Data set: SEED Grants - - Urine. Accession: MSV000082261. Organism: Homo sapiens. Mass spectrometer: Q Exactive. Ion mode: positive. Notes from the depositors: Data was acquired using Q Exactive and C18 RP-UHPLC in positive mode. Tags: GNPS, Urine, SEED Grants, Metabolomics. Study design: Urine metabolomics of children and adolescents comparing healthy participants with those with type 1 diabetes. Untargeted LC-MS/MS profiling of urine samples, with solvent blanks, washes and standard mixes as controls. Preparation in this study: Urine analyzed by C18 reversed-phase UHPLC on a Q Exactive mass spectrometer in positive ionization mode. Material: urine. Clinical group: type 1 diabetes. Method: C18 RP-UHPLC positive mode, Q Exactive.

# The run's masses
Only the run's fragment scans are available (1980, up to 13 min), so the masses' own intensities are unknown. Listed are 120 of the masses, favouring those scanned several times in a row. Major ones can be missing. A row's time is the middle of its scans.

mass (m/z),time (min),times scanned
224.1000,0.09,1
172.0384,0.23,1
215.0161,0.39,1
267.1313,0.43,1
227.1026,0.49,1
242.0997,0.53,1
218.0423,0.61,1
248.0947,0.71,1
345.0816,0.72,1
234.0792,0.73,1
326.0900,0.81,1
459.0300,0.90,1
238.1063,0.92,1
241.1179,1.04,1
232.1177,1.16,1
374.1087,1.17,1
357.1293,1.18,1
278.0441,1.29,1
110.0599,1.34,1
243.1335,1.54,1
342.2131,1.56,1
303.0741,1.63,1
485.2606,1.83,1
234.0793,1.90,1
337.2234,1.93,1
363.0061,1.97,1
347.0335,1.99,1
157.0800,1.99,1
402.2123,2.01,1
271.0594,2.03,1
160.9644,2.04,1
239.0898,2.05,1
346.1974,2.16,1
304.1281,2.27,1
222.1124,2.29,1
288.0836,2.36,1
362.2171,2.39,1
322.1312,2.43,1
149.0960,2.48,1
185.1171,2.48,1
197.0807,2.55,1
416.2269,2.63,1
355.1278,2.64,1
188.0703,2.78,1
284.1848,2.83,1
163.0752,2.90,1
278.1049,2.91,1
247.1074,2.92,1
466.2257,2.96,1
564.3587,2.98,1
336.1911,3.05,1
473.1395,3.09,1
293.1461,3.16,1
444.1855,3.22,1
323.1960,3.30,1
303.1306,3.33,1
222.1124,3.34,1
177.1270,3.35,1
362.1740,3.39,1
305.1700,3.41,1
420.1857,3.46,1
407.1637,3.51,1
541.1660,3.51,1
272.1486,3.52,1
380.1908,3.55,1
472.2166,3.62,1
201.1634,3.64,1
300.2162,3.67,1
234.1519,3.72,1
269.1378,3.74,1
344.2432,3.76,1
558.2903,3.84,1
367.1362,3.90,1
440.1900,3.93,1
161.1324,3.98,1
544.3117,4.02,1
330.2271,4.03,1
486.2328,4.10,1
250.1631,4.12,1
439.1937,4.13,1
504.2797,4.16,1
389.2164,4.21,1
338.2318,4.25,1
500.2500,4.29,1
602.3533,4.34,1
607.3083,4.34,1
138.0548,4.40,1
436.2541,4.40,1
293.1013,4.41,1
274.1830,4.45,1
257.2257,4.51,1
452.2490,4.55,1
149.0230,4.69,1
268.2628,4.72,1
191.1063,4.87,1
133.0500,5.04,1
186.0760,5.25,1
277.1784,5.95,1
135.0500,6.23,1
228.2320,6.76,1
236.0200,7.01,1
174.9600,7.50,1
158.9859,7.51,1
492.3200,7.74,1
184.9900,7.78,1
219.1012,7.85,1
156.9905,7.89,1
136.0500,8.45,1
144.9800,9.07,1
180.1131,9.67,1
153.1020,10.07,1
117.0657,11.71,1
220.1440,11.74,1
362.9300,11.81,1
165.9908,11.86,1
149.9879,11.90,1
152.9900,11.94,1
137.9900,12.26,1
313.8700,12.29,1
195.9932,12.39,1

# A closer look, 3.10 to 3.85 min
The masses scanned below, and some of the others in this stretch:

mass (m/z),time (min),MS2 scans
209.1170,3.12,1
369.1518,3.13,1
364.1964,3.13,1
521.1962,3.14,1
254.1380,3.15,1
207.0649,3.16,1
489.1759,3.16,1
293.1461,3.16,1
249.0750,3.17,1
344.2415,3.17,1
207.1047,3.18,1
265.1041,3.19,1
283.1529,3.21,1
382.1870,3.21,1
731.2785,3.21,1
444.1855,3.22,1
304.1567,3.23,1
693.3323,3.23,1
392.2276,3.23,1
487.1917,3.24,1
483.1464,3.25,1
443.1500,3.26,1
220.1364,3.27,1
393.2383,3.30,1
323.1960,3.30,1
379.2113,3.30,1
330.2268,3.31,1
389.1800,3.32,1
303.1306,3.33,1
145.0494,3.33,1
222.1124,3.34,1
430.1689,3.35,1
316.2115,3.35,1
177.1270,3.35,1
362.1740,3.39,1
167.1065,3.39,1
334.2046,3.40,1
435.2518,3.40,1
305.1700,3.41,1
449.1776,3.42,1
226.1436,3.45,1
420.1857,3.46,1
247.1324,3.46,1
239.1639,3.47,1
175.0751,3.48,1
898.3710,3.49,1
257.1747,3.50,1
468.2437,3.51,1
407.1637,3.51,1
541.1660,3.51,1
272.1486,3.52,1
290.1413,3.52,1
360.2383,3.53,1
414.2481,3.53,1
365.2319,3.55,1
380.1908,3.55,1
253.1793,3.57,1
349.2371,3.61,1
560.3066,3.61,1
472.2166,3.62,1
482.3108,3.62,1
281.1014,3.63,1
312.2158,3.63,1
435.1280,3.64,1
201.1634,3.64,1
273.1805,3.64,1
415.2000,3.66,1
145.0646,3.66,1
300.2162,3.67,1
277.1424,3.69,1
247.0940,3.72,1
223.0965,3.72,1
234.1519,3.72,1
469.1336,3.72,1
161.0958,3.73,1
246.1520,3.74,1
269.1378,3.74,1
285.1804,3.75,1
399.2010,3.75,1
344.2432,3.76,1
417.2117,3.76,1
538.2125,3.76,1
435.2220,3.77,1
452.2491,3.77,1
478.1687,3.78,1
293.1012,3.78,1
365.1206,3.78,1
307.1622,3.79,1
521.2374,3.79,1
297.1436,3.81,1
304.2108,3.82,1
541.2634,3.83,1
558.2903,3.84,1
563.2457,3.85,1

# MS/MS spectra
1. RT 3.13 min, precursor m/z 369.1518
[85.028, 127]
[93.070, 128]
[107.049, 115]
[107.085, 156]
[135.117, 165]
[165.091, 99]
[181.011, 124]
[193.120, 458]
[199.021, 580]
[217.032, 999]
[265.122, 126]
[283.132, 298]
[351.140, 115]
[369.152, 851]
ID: C16H26NaO8+; most likely C16H26O8 as [M+Na]+. No structure assigned. (p = 0.94).
Peak assignments:
85.028 C4H5O2+
93.070 C7H9+
107.049 C7H7O+
107.085 C8H11+
135.117 C10H15+
165.091 C10H13O2+
181.011 C6H6NaO5+
193.120 C10H18NaO2+
199.021 C6H8NaO6+
217.032 C6H10NaO7+
351.140 C16H24NaO7+ loss of H2O
369.152 C16H26NaO8+ (precursor)

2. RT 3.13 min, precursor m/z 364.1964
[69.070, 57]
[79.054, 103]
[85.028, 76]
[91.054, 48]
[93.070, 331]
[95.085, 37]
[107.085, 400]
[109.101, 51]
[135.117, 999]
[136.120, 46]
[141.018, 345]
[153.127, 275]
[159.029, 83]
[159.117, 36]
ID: Elutes with scan 1, and the two masses fit one molecule, C16H26O8, as [M+Na]+ there and [M+NH4]+ here. So this ion is probably C16H30NO8+.
Peak assignments:
69.070 C5H9+
79.054 C6H7+
85.028 C4H5O2+
91.054 C7H7+
93.070 C7H9+
107.085 C8H11+
109.101 C8H13+
135.117 C10H15+
141.018 C6H5O4+
153.127 C10H17O+
159.029 C6H7O5+

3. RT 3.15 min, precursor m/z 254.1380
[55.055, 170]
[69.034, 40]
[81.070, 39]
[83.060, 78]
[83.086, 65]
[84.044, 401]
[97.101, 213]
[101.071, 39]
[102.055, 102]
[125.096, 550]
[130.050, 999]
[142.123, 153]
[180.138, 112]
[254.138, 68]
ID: Ion formula C13H20NO4+; adduct and structure open. (p = 0.99). Class: Carboxylic acids and derivatives.
Peak assignments:
55.055 C4H7+
69.034 C4H5O+
83.086 C6H11+
84.044 C4H6NO+
97.101 C7H13+
102.055 C4H8NO2+
125.096 C8H13O+
130.050 C5H8NO3+
142.123 C8H16NO+
180.138 C11H18NO+ loss of C2H2O3
254.138 C13H20NO4+ (precursor)

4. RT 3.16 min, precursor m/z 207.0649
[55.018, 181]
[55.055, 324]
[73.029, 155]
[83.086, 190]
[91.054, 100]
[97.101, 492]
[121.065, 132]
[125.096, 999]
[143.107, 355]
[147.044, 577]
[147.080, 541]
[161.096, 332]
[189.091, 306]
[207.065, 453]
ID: Tentative composition C11H11O4+.

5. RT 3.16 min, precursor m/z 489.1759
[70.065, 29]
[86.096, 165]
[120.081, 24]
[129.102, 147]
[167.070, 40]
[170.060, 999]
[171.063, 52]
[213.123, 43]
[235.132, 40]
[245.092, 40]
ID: Tentative composition C26H25N4O6+. This scan alone may not settle the call. (p = 0.79).
Peak assignments:
86.096 C5H12N+
129.102 C6H13N2O+
170.060 C11H8NO+
213.123 C10H17N2O3+
235.132 C14H19O3+
245.092 C13H13N2O3+

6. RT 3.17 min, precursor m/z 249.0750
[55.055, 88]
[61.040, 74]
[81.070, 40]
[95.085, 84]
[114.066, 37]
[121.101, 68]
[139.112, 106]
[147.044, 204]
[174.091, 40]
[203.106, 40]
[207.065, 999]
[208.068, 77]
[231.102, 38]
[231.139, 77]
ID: Tentative composition C13H13O5+. (p = 0.57).
Peak assignments:
55.055 C4H7+
81.070 C6H9+
147.044 C9H7O2+
207.065 C11H11O4+ loss of C2H2O

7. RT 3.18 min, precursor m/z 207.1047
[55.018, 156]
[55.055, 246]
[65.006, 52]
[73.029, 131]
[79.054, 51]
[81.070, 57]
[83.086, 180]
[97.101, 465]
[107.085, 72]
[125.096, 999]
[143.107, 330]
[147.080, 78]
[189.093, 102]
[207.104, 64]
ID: Ion formula C9H19O3S+; adduct and structure open. (p = 0.97).
Peak assignments:
55.018 C3H3O+
55.055 C4H7+
65.006 CH5OS+
73.029 C3H5O2+
79.054 C6H7+
81.070 C6H9+
83.086 C6H11+
97.101 C7H13+
107.085 C8H11+
125.096 C8H13O+
143.107 C8H15O2+ loss of CH4OS
189.093 C9H17O2S+ loss of H2O
207.104 C9H19O3S+ (precursor)

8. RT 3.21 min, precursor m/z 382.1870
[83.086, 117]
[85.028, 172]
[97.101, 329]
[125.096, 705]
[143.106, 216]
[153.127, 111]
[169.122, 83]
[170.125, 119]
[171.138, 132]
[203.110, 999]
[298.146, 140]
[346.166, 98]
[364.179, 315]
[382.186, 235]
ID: Tentative composition C16H32NO7S+. (p = 0.51).
Peak assignments:
83.086 C6H11+
85.028 C4H5O2+
97.101 C7H13+
125.096 C8H13O+
143.106 C8H15O2+
153.127 C10H17O+
169.122 C10H17O2+
171.138 C10H19O2+
203.110 C10H19O2S+
298.146 C15H24NO3S+
364.179 C16H30NO6S+ loss of H2O
382.186 C16H32NO7S+ (precursor)

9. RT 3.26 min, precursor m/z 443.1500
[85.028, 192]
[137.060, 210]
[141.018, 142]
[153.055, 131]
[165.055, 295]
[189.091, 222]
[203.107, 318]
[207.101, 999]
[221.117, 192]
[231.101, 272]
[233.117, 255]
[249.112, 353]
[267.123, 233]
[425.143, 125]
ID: Formula candidates: C15H27N2O13+, score 0.61; C27H23O6+, score 0.25; C24H27O6S+, score 0.10. Top candidate: [M+H]+ of C15H26N2O13. Assuming C15H27N2O13+: peaks explained: 267.123 C14H19O5+, 249.112 C14H17O4+, 233.117 C14H17O3+, 231.101 C14H15O3+, 221.117 C13H17O3+, 207.101 C12H15O3+, 203.107 C13H15O2+, 189.091 C12H13O2+, 165.055 C9H9O3+, 153.055 C8H9O3+, 141.018 C6H5O4+, 137.060 C8H9O2+, 85.028 C4H5O2+.

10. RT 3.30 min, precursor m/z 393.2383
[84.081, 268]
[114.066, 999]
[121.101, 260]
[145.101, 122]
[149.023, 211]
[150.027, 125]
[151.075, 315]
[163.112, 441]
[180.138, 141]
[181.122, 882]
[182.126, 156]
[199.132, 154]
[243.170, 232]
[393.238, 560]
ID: Tentative composition C21H33N2O5+. This scan alone may not settle the call. (p = 0.73).
Peak assignments:
84.081 C5H10N+
121.101 C9H13+
145.101 C11H13+
149.023 C8H5O3+
151.075 C9H11O2+
163.112 C11H15O+
180.138 C11H18NO+
181.122 C11H17O2+
199.132 C11H19O3+
243.170 C12H23N2O3+
393.238 C21H33N2O5+ (precursor)

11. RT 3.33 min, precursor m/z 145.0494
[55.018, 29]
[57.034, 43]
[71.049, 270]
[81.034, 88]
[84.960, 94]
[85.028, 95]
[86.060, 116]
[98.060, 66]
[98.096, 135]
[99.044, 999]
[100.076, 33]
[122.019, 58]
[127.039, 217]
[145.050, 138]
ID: Ion formula C6H9O4+; adduct and structure open. (p = 1.00).
Peak assignments:
57.034 C3H5O+ loss of C3H4O3
71.049 C4H7O+ loss of C2H2O3
81.034 C5H5O+ loss of CH2O2 + H2O
85.028 C4H5O2+ loss of C2H4O2
99.044 C5H7O2+ loss of CH2O2
127.039 C6H7O3+ loss of H2O
145.050 C6H9O4+ (precursor)

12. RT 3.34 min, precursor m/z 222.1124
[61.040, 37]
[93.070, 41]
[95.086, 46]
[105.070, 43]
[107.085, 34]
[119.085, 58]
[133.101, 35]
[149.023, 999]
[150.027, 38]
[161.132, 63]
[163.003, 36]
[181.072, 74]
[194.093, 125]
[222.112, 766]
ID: Tentative composition C12H16NO3+. (p = 0.84).
Peak assignments:
93.070 C7H9+
95.086 C7H11+
105.070 C8H9+
119.085 C9H11+
149.023 C8H5O3+ loss of C4H11N
222.112 C12H16NO3+ (precursor)

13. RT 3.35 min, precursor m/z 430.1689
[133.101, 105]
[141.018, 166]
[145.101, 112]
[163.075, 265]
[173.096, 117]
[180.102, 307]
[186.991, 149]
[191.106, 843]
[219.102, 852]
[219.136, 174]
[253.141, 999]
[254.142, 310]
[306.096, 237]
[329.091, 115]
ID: Tentative composition C17H29NNaO10+. This ion alone may not settle the call. (p = 0.61).
Peak assignments:
133.101 C10H13+
141.018 C6H5O4+
145.101 C11H13+
163.075 C10H11O2+
173.096 C12H13O+
180.102 C10H14NO2+
191.106 C12H15O2+
219.102 C13H15O3+
219.136 C12H20NaO2+
253.141 C12H22NaO4+
306.096 C15H16NO6+

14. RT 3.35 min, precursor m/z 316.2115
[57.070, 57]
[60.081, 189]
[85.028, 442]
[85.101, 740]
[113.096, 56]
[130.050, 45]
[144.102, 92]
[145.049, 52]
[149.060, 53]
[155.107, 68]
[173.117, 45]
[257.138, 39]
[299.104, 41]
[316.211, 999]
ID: Fragments are those of a acylcarnitine. Mass fits CAR 9:1;O, C16H29NO5, as [M+H]+.
Peak assignments:
57.070 C4H9+
60.081 C3H10N+
85.028 C4H5O2+
85.101 C6H13+
113.096 C7H13O+
130.050 C5H8NO3+
144.102 C7H14NO2+
145.049 C6H9O4+
149.060 C9H9O2+
155.107 C9H15O2+
173.117 C9H17O3+
257.138 C13H21O5+ loss of C3H9N
316.211 C16H30NO5+ (precursor)

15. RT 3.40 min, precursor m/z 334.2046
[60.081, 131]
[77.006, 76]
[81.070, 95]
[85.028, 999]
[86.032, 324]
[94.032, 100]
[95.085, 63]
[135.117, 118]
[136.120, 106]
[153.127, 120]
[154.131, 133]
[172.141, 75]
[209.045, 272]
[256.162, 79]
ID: Fragments with one fitting formula: 153.127 C10H17O+, 135.117 C10H15+, 95.085 C7H11+, 85.028 C4H5O2+, 81.070 C6H9+, 60.081 C3H10N+. Commonly read as 85.028 (the acylcarnitine marker), though other structures fit.

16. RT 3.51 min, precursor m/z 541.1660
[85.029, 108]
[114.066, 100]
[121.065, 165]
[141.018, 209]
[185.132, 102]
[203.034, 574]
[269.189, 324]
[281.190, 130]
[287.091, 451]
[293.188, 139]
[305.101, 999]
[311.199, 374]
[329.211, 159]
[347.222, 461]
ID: Fragments with one fitting formula: 141.018 C6H5O4+, 121.065 C8H9O+, 114.066 C4H8N3O+, 85.029 C4H5O2+.

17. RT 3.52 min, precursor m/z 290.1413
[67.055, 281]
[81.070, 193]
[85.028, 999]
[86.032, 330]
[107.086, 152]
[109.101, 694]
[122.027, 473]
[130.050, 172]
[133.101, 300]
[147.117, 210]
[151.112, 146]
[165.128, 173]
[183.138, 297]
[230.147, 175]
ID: Tentative composition C13H24NO4S+. This ion alone may not settle the call. (p = 0.80).
Peak assignments:
67.055 C5H7+
81.070 C6H9+
85.028 C4H5O2+
107.086 C8H11+
109.101 C8H13+
122.027 C3H8NO2S+
130.050 C5H8NO3+
133.101 C10H13+
147.117 C11H15+
151.112 C10H15O+
165.128 C11H17O+
183.138 C11H19O2+

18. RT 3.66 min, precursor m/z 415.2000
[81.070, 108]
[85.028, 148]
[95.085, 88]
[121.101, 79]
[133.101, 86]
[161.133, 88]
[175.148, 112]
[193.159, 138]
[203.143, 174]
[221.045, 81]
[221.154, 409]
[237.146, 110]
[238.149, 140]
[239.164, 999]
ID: Fragments with one fitting formula: 161.133 C12H17+, 133.101 C10H13+, 121.101 C9H13+, 95.085 C7H11+, 85.028 C4H5O2+, 81.070 C6H9+. Formula candidates: C18H31N4O5S+, score 0.24.

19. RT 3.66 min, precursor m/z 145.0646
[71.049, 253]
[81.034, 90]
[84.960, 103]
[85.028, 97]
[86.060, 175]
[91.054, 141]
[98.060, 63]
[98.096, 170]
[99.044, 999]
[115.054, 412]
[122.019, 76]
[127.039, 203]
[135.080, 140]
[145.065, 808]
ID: Tentative composition C10H9O+.

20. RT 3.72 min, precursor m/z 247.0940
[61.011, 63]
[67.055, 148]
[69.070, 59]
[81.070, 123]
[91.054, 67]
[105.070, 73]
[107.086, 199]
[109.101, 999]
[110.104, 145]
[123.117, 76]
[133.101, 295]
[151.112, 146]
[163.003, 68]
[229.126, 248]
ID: Tentative composition C12H16NaO4+. This ion alone may not settle the call. (p = 0.90).
Peak assignments:
67.055 C5H7+
69.070 C5H9+
81.070 C6H9+
91.054 C7H7+
105.070 C8H9+
107.086 C8H11+
109.101 C8H13+
123.117 C9H15+
133.101 C10H13+
151.112 C10H15O+ loss of C2HNaO3

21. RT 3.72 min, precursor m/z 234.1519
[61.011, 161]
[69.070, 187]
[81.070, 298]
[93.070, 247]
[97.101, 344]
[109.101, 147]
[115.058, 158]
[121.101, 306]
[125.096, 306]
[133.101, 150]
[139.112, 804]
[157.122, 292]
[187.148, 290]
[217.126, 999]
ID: Tentative composition C11H24NO2S+. (p = 0.56).
Peak assignments:
61.011 C2H5S+
69.070 C5H9+
81.070 C6H9+
93.070 C7H9+
97.101 C7H13+
109.101 C8H13+
115.058 C6H11S+
121.101 C9H13+
125.096 C8H13O+
133.101 C10H13+
139.112 C9H15O+
157.122 C9H17O2+ loss of C2H7NS
217.126 C11H21O2S+ loss of NH3

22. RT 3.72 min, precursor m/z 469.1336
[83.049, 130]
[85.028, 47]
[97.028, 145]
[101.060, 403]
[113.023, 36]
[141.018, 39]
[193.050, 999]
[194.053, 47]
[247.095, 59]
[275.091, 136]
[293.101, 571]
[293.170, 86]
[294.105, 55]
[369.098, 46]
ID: C21H25O12+; most likely C21H24O12 as [M+H]+. No structure assigned. (p = 0.94). Class: Coumarins and derivatives.
Peak assignments:
83.049 C5H7O+
85.028 C4H5O2+
97.028 C5H5O2+
101.060 C5H9O2+
193.050 C10H9O4+
275.091 C15H15O5+
293.101 C15H17O6+
369.098 C20H17O7+

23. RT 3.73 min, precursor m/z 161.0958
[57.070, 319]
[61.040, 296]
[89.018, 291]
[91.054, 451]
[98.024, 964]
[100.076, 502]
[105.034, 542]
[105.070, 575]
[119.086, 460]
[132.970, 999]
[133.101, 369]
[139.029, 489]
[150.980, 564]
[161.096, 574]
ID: C11H13O+; most likely C11H12O as [M+H]+. No structure assigned. Some main peaks are unassigned, so the spectrum may be mixed.

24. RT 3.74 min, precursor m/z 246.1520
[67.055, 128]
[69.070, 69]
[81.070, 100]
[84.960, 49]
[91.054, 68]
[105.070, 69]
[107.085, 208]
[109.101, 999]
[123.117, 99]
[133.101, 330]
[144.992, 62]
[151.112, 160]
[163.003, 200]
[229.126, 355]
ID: Tentative composition C12H24NO2S+. (p = 0.77).
Peak assignments:
67.055 C5H7+
69.070 C5H9+
81.070 C6H9+
91.054 C7H7+
105.070 C8H9+
107.085 C8H11+
109.101 C8H13+
123.117 C9H15+
133.101 C10H13+
151.112 C10H15O+
229.126 C12H21O2S+ loss of NH3

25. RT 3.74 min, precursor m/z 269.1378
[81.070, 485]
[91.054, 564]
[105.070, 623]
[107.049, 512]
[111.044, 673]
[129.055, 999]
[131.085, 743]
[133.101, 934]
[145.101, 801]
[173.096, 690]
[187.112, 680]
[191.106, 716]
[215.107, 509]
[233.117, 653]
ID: C14H21O5+; most likely C14H20O5 as [M+H]+. No structure assigned. (p = 0.80).
Peak assignments:
81.070 C6H9+
91.054 C7H7+
105.070 C8H9+
107.049 C7H7O+
111.044 C6H7O2+
129.055 C6H9O3+
131.085 C10H11+
133.101 C10H13+
145.101 C11H13+
173.096 C12H13O+
187.112 C13H15O+
191.106 C12H15O2+ loss of C2H6O3
215.107 C14H15O2+ loss of 3 H2O
233.117 C14H17O3+ loss of 2 H2O

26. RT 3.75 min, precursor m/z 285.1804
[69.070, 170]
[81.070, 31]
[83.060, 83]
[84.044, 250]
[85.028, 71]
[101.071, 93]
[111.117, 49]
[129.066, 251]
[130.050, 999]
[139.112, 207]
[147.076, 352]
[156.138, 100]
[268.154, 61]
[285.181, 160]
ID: Ion formula C14H25N2O4+; adduct and structure open. (p = 1.00). Class: Carboxylic acids and derivatives.
Peak assignments:
69.070 C5H9+
83.060 C4H7N2+
84.044 C4H6NO+
85.028 C4H5O2+
101.071 C4H9N2O+
111.117 C8H15+
129.066 C5H9N2O2+
130.050 C5H8NO3+
139.112 C9H15O+
147.076 C5H11N2O3+
156.138 C9H18NO+
268.154 C14H22NO4+ loss of NH3
285.181 C14H25N2O4+ (precursor)

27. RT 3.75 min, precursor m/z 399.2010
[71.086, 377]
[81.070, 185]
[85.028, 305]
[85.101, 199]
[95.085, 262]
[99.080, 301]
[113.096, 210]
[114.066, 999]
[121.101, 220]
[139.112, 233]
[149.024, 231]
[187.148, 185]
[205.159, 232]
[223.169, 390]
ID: Ion formula C20H31O8+; adduct and structure open. (p = 0.93).
Peak assignments:
71.086 C5H11+
81.070 C6H9+
85.028 C4H5O2+
85.101 C6H13+
95.085 C7H11+
99.080 C6H11O+
113.096 C7H13O+
121.101 C9H13+
139.112 C9H15O+
149.024 C8H5O3+
187.148 C14H19+
205.159 C14H21O+
223.169 C14H23O2+

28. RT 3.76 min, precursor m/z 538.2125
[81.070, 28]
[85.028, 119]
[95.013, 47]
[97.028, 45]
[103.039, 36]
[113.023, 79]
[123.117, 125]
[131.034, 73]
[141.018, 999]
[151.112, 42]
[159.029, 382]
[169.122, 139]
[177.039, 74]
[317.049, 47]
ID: C22H36NO14+; most likely C22H32O14 as [M+NH4]+. No structure assigned. (p = 0.99).
Peak assignments:
85.028 C4H5O2+
95.013 C5H3O2+
97.028 C5H5O2+
113.023 C5H5O3+
123.117 C9H15+
131.034 C5H7O4+
141.018 C6H5O4+
151.112 C10H15O+
159.029 C6H7O5+
169.122 C10H17O2+
177.039 C6H9O6+
317.049 C12H13O10+

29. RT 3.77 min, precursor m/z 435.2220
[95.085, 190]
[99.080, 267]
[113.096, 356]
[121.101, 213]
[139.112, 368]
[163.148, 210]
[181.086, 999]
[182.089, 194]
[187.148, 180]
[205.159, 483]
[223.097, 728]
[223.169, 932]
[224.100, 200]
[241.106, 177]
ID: Tentative composition C20H35O10+. (p = 0.84).
Peak assignments:
95.085 C7H11+
99.080 C6H11O+
113.096 C7H13O+
121.101 C9H13+
139.112 C9H15O+
163.148 C12H19+
181.086 C10H13O3+
187.148 C14H19+
205.159 C14H21O+
223.097 C12H15O4+
223.169 C14H23O2+
241.106 C12H17O5+

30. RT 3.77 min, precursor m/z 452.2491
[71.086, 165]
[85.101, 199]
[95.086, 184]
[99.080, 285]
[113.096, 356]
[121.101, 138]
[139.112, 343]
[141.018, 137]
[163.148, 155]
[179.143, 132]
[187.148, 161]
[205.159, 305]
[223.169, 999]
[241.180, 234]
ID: C20H38NO10+; most likely C20H34O10 as [M+NH4]+. No structure assigned. (p = 0.94).
Peak assignments:
71.086 C5H11+
85.101 C6H13+
95.086 C7H11+
99.080 C6H11O+
113.096 C7H13O+
121.101 C9H13+
139.112 C9H15O+
141.018 C6H5O4+
163.148 C12H19+
179.143 C12H19O+
187.148 C14H19+
205.159 C14H21O+
223.169 C14H23O2+
241.180 C14H25O3+

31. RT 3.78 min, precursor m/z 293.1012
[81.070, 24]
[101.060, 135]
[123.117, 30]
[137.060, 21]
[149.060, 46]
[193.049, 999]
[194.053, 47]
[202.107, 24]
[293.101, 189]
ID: Level 4: C15H17O6+.
Peak assignments:
101.060 C5H9O2+
149.060 C9H9O2+
193.049 C10H9O4+
293.101 C15H17O6+ (precursor)

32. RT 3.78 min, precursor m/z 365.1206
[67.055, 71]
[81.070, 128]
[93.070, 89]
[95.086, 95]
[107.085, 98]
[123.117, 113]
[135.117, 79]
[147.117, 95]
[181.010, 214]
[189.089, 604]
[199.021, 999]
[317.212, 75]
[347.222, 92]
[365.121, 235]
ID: C16H22NaO8+; most likely C16H22O8 as [M+Na]+. No structure assigned. (p = 0.97).
Peak assignments:
67.055 C5H7+
81.070 C6H9+
93.070 C7H9+
95.086 C7H11+
107.085 C8H11+
123.117 C9H15+
135.117 C10H15+
147.117 C11H15+
181.010 C6H6NaO5+
189.089 C10H14NaO2+
199.021 C6H8NaO6+
365.121 C16H22NaO8+ (precursor)

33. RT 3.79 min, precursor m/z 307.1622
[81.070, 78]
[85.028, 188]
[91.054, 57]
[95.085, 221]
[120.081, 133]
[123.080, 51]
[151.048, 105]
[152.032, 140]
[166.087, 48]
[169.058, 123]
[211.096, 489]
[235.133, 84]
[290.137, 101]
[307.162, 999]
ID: C14H24N2NaO4+; most likely C14H24N2O4 as [M+Na]+. No structure assigned. (p = 0.93). Class: Carboxylic acids and derivatives.
Peak assignments:
81.070 C6H9+
85.028 C4H5O2+
91.054 C7H7+
95.085 C7H11+
120.081 C8H10N+
123.080 C8H11O+
151.048 C5H8N2NaO2+
152.032 C5H7NNaO3+
166.087 C9H12NO2+
169.058 C5H10N2NaO3+
211.096 C11H15O4+ loss of C3H9N2Na
235.133 C14H19O3+
290.137 C14H21NNaO4+ loss of NH3
307.162 C14H24N2NaO4+ (precursor)

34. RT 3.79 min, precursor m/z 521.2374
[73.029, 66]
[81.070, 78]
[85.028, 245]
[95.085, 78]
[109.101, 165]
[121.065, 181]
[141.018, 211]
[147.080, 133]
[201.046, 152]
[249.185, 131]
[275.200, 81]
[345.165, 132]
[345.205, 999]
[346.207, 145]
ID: C27H37O10+; most likely C27H36O10 as [M+H]+. No structure assigned. (p = 0.93). Class: Steroids and steroid derivatives.
Structure candidates for C27H36O10 [M+H]+, most likely first:
CC12CCC(=O)C=C1CCC1C2C(=O)CC2(C)C(C(=O)COC3OC(C(=O)O)C(O)C(O)C3O)CCC12 (in silico) (9%)
CC12CCC(=O)C=C1C(=O)CC1C2CCC2(C)C(C(=O)COC3OC(C(=O)O)C(O)C(O)C3O)CCC12 (3%)
CC12CCC(=O)C=C1CCC1C2C(=O)CC2(C)C(C(=O)COC(=O)C(O)C(O)C(O)C(O)C=O)CCC12 (in silico) (3%)
not listed (85%)
Peak assignments:
73.029 C3H5O2+
81.070 C6H9+
85.028 C4H5O2+
95.085 C7H11+
109.101 C8H13+
121.065 C8H9O+
141.018 C6H5O4+
147.080 C10H11O+
249.185 C16H25O2+
275.200 C18H27O2+
345.205 C21H29O4+

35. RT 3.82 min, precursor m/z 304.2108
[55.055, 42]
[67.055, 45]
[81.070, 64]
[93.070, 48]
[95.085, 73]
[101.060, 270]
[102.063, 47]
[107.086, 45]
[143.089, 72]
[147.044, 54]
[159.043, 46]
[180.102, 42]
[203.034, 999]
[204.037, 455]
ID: Fragments with one fitting formula: 101.060 C5H9O2+, 95.085 C7H11+, 81.070 C6H9+.

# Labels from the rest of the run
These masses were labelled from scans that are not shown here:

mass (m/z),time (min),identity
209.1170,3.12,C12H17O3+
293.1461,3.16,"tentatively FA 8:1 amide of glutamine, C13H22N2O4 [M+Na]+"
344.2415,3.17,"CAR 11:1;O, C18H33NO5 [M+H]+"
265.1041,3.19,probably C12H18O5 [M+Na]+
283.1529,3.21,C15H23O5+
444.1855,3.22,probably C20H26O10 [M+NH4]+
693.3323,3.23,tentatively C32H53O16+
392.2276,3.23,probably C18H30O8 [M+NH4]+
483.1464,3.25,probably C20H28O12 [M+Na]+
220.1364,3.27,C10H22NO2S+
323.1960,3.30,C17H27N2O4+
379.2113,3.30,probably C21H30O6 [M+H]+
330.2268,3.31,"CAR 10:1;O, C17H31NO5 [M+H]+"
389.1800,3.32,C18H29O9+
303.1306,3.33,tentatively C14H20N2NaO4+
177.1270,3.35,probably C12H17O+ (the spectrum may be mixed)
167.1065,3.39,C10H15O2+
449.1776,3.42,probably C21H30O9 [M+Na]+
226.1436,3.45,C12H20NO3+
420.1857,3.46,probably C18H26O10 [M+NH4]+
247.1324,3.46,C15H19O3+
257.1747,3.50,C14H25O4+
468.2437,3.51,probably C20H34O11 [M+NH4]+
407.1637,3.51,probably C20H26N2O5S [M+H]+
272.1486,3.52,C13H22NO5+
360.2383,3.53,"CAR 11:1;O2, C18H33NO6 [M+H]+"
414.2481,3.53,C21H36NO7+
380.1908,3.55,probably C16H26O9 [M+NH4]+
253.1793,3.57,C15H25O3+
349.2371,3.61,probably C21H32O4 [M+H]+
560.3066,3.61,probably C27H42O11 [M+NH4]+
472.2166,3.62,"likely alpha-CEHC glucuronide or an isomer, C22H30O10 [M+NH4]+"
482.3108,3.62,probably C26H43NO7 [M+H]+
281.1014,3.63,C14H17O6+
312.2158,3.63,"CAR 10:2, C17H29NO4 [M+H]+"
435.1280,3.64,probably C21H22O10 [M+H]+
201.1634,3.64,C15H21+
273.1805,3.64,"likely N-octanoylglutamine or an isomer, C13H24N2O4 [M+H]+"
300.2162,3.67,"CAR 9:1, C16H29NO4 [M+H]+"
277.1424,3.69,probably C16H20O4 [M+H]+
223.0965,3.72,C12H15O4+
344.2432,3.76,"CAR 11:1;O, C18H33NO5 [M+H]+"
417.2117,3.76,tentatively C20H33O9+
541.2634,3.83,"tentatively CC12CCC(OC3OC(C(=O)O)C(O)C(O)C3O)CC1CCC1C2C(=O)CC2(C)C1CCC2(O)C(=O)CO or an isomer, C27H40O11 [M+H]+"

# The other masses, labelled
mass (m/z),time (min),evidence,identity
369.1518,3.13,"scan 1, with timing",probably [M+Na]+ of the molecule that gives 364.1964 (C16H26O8)
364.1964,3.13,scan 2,probably C16H26O8 [M+NH4]+
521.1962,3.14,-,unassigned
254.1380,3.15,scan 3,C13H20NO4+
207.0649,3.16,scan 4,tentatively C11H11O4+
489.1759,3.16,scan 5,tentatively C26H25N4O6+
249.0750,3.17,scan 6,tentatively C13H13O5+
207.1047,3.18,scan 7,C9H19O3S+
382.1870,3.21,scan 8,tentatively C16H32NO7S+
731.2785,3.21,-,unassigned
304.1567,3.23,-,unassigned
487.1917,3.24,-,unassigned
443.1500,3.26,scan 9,unassigned
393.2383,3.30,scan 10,tentatively C21H33N2O5+
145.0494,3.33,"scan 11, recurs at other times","C6H9O4+ (perhaps background, or a peak's tail)"
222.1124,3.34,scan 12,tentatively C12H16NO3+
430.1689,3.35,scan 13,tentatively C17H29NNaO10+
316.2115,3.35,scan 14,"CAR 9:1;O, C16H29NO5 [M+H]+"
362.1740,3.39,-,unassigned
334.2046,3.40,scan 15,unassigned
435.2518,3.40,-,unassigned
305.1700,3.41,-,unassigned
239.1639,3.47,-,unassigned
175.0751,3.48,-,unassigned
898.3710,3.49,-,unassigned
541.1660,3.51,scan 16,unassigned
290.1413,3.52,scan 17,tentatively C13H24NO4S+
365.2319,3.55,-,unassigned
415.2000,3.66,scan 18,unassigned
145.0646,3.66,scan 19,tentatively C10H9O+
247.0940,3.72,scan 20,tentatively C12H16NaO4+
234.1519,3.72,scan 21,tentatively C11H24NO2S+
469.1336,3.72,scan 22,probably C21H24O12 [M+H]+
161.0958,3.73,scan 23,probably C11H12O [M+H]+ (the spectrum may be mixed)
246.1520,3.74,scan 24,tentatively C12H24NO2S+
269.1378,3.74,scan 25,probably C14H20O5 [M+H]+
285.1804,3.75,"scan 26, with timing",probably [M+H]+ of the molecule that gives 307.1622 (C14H24N2O4)
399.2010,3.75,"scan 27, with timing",probably [M+H-2H2O]+ of the molecule that gives 452.2491 (C20H34O10)
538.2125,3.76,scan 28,probably C22H32O14 [M+NH4]+
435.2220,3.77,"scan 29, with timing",probably [M+H]+ of the molecule that gives 452.2491 (C20H34O10)
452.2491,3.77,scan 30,probably C20H34O10 [M+NH4]+
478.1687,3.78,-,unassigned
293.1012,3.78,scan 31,C15H17O6+
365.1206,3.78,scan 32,probably C16H22O8 [M+Na]+
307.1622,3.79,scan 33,probably C14H24N2O4 [M+Na]+
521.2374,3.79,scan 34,probably C27H36O10 [M+H]+
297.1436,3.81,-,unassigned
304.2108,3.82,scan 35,unassigned
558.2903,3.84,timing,probably [M+NH4]+ of the molecule that gives 541.2634 (C27H40O11)
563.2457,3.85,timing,probably [M+Na]+ of the molecule that gives 541.2634 (C27H40O11)

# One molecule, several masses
- At 3.13 min, 2 masses probably come from one molecule, C16H26O8: 364.1964 [M+NH4]+ and 369.1518 [M+Na]+.
- At 3.77 min, 3 masses probably come from one molecule, C20H34O10: 452.2491 [M+NH4]+, 435.2220 [M+H]+ and 399.2010 [M+H-2H2O]+.
- At 3.79 min, 2 masses probably come from one molecule, C14H24N2O4: 307.1622 [M+Na]+ and 285.1804 [M+H]+.
- At 3.83 min, 3 masses probably come from one molecule, tentatively CC12CCC(OC3OC(C(=O)O)C(O)C(O)C3O)CC1CCC1C2C(=O)CC2(C)C1CCC2(O)C(=O)CO or an isomer (C27H40O11): 541.2634 [M+H]+, 563.2457 [M+Na]+ and 558.2903 [M+NH4]+.